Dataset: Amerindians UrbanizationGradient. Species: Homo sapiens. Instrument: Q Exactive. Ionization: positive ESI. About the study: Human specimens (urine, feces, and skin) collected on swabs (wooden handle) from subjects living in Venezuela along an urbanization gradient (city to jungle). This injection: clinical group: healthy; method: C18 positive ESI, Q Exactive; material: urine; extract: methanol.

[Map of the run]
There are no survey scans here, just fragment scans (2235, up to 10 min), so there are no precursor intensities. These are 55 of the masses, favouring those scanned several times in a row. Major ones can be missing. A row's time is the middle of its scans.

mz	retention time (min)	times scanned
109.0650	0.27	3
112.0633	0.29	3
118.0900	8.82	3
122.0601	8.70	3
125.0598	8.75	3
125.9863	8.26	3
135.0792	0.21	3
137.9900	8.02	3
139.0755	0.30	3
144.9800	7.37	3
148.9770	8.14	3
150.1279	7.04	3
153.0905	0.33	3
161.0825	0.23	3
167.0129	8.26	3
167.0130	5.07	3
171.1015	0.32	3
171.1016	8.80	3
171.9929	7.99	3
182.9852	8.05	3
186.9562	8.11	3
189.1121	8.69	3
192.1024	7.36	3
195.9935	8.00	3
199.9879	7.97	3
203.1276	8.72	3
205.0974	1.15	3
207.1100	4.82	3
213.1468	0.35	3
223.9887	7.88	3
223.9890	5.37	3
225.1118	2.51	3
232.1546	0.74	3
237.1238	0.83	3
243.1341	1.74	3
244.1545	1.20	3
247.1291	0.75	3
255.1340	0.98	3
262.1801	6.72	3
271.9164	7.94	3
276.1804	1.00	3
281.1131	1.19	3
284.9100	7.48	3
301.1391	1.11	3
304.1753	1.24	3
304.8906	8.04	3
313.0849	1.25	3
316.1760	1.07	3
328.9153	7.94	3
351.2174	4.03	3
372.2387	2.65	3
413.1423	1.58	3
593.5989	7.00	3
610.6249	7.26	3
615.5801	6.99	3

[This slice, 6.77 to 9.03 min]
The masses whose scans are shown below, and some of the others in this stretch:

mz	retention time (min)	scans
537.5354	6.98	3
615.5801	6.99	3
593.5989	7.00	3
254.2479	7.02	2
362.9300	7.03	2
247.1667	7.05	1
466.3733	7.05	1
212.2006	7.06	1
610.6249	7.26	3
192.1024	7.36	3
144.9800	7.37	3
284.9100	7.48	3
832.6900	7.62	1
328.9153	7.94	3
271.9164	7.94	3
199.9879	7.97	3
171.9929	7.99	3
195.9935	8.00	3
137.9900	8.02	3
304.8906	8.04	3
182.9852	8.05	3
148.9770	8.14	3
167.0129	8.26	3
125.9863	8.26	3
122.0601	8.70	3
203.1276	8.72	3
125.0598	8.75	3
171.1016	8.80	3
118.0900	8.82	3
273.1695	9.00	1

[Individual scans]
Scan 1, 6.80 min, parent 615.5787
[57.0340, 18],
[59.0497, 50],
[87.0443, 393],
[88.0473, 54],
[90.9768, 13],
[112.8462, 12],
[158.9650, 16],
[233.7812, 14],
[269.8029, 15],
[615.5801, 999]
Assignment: [M+Na]+ of C38H76N2O2; probably CCCCCCCCCCCCCCCCCC(=O)NCCNC(=O)CCCCCCCCCCCCCCCCC or a near isomer. This ion alone may not settle the call.
Peak formulas, by exact mass:
  615.5801 precursor
  87.0443 C4H7O2+
  59.0497 C3H7O+
  57.0340 C3H5O+

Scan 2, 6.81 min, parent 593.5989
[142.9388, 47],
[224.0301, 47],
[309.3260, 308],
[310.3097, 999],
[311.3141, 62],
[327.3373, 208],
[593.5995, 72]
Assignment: Elutes with scan 1, and the two masses fit one molecule, C38H76N2O2, as [M+Na]+ there and [M+H]+ here. [M+H]+ of C38H76N2O2; probably CCCCCCCCCCCCCCCCCC(=O)NCCNC(=O)CCCCCCCCCCCCCCCCC or a near isomer.
Peak formulas, by exact mass:
  593.5995 precursor
  327.3373 C20H43N2O+
  310.3097 C20H40NO+
  309.3260 C20H41N2+

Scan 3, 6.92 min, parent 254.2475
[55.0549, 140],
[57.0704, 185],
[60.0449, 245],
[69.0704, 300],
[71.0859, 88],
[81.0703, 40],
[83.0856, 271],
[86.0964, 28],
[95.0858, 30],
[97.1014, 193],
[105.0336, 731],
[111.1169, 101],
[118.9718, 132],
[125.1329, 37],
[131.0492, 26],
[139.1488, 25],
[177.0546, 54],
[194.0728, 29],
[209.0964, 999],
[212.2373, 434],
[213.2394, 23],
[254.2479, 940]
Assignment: Likely formula C16H31NO ([M+H]+, ion C16H32NO+). This scan alone may not settle the call.
Peak formulas, by exact mass:
  254.2479 precursor
  212.2373 C14H30N+ (loss of C2H2O)
  111.1169 C8H15+
  97.1014 C7H13+
  83.0856 C6H11+
  81.0703 C6H9+
  71.0859 C5H11+
  69.0704 C5H9+
  60.0449 C2H6NO+
  57.0704 C4H9+
  55.0549 C4H7+

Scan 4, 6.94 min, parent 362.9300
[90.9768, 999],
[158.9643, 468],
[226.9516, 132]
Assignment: Likely salt cluster ion.

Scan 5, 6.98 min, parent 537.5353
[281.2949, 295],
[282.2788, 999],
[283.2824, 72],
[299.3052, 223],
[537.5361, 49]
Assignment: [M+H]+ of C34H68N2O2; a weak lead is N-[2-(hexadecanoylamino)ethyl]hexadecanamide, CCCCCCCCCCCCCCCC(=O)NCCNC(=O)CCCCCCCCCCCCCCC or something close to it.
Peak formulas, by exact mass:
  537.5361 precursor
  299.3052 C18H39N2O+
  282.2788 C18H36NO+
  281.2949 C18H37N2+

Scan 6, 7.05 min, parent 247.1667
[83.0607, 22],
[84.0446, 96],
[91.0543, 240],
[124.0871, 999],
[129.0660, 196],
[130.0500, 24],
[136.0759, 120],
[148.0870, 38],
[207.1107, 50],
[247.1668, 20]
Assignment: Tentative composition C12H19N6+. The call may need more than this one scan.
Peak formulas, by exact mass:
  247.1668 precursor
  124.0871 C6H10N3+
  91.0543 C7H7+

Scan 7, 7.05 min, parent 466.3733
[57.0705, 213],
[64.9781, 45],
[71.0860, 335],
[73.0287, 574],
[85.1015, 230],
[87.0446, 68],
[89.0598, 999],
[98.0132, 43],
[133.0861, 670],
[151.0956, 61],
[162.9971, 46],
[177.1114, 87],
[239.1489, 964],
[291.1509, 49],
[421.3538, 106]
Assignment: Likely formula C24H48O7 ([M+NH4]+, ion C24H52NO7+). This scan alone may not settle the call.
Peak formulas, by exact mass:
  421.3538 C23H49O6+ (loss of CH3NO)
  239.1489 C10H23O6+
  87.0446 C4H7O2+
  85.1015 C6H13+
  73.0287 C3H5O2+
  71.0860 C5H11+
  57.0705 C4H9+
Structure candidates for C24H48O7 [M+NH4]+, most likely first:
  5% CCCCCCCCCCCCCC(=O)OCCOCCOCCOCCOCCO
  5% CCCCCCCCCCCCCOCCOCCOCCOCCOCCOC=O (in silico)
  3% CCCCCCCCCCCCOCCOCCOCCOCCOCCOC(C)=O
  87% something else

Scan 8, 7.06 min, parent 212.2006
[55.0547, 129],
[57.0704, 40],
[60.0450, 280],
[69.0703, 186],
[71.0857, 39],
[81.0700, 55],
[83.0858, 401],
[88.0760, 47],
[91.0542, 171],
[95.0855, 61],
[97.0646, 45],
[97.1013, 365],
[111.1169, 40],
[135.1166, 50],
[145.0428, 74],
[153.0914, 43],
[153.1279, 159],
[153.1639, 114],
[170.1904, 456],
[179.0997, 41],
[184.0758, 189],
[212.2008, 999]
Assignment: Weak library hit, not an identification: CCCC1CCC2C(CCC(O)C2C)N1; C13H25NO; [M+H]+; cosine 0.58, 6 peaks. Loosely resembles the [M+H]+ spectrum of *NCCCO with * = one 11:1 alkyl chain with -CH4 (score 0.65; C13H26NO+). Formula candidates: C13H26NO+, score 0.80. Assuming C13H26NO+: assigned ions: 170.1904 C11H24N+, 153.1639 C11H21+, 153.1279 C10H17O+, 135.1166 C10H15+, 111.1169 C8H15+, 97.1013 C7H13+, 97.0646 C6H9O+, 95.0855 C7H11+, 91.0542 C7H7+, 88.0760 C4H10NO+, 83.0858 C6H11+, 81.0700 C6H9+, 71.0857 C5H11+, 69.0703 C5H9+, 60.0450 C2H6NO+, 57.0704 C4H9+, 55.0547 C4H7+. Precursor loses C2H2O to 170.1904, C3H9N to 153.1279.

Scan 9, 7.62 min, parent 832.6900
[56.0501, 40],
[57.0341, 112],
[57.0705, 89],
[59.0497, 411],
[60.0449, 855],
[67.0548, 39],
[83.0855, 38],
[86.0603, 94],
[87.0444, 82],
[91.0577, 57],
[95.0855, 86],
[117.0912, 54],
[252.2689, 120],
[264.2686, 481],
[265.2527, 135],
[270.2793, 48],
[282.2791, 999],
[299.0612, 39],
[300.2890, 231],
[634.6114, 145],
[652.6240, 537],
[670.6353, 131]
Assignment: Likely the lipid HexCer 41:0;O4 (C47H93NO10, [M+H]+).
Peak formulas, by exact mass:
  670.6353 C41H84NO5+
  652.6240 C41H82NO4+
  634.6114 C41H80NO3+
  300.2890 C18H38NO2+
  282.2791 C18H36NO+
  270.2793 C17H36NO+
  265.2527 C18H33O+
  264.2686 C18H34N+
  252.2689 C17H34N+
  117.0912 C6H13O2+
  95.0855 C7H11+
  87.0444 C4H7O2+
  86.0603 C4H8NO+
  60.0449 C2H6NO+
  59.0497 C3H7O+
  57.0705 C4H9+
  57.0341 C3H5O+
  56.0501 C3H6N+

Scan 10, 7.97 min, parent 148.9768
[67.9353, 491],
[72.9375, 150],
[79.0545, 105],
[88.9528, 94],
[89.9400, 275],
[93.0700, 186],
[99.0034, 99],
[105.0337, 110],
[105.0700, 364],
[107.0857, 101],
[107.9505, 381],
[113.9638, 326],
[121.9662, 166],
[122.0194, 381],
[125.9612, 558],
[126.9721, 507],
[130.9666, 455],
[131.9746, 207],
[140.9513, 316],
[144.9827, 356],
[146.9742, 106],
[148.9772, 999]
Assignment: Likely inorganic or metal-containing ion.

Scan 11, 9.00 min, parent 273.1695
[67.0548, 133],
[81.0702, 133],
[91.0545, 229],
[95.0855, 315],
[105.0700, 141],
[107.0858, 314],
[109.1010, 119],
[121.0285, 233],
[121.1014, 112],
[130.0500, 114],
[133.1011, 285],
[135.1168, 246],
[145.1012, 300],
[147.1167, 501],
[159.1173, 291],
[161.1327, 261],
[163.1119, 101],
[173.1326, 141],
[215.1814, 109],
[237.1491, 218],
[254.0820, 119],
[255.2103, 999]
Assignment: Tentative composition C14H25O5+.
Peak formulas, by exact mass:
  237.1491 C14H21O3+ (loss of 2 H2O)
  173.1326 C13H17+
  163.1119 C11H15O+
  161.1327 C12H17+
  159.1173 C12H15+
  147.1167 C11H15+
  145.1012 C11H13+
  135.1168 C10H15+
  133.1011 C10H13+
  121.1014 C9H13+
  121.0285 C7H5O2+
  109.1010 C8H13+
  107.0858 C8H11+
  105.0700 C8H9+
  95.0855 C7H11+
  91.0545 C7H7+
  81.0702 C6H9+
  67.0548 C5H7+

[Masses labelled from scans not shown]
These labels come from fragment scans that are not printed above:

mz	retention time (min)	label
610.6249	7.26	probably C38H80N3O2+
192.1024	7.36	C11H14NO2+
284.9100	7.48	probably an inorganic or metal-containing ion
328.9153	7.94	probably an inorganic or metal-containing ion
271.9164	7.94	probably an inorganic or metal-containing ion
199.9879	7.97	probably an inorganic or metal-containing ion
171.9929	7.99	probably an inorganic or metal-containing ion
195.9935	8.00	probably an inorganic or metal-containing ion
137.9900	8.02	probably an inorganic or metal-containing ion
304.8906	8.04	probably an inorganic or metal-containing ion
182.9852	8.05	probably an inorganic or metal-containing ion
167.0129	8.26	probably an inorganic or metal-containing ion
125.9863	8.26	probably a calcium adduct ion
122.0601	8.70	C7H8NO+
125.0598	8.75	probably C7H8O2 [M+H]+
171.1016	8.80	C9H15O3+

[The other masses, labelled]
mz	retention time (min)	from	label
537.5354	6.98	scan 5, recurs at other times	tentatively N-[2-(hexadecanoylamino)ethyl]hexadecanamide or an isomer, C34H68N2O2 [M+H]+, usually a lab contaminant (perhaps background, or a peak's tail)
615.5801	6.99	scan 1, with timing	probably [M+Na]+ of the molecule that gives 593.5989 (C38H76N2O2), usually a lab contaminant
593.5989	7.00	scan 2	likely CCCCCCCCCCCCCCCCCC(=O)NCCNC(=O)CCCCCCCCCCCCCCCCC or an isomer, C38H76N2O2 [M+H]+, usually a lab contaminant
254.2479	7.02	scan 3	probably C16H31NO [M+H]+
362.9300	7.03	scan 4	probably a salt cluster ion
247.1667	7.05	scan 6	tentatively C12H19N6+
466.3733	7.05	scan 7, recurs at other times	probably C24H48O7 [M+NH4]+ (perhaps background, or a peak's tail)
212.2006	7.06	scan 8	unknown
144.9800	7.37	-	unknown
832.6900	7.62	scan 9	likely HexCer 41:0;O4, C47H93NO10 [M+H]+
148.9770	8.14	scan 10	probably an inorganic or metal-containing ion
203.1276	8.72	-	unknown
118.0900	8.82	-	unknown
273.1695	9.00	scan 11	tentatively C14H25O5+

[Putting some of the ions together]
- At 7.00 min, 2 masses probably come from one molecule, likely CCCCCCCCCCCCCCCCCC(=O)NCCNC(=O)CCCCCCCCCCCCCCCCC or an isomer (C38H76N2O2), usually a lab contaminant: 593.5989 [M+H]+ and 615.5801 [M+Na]+.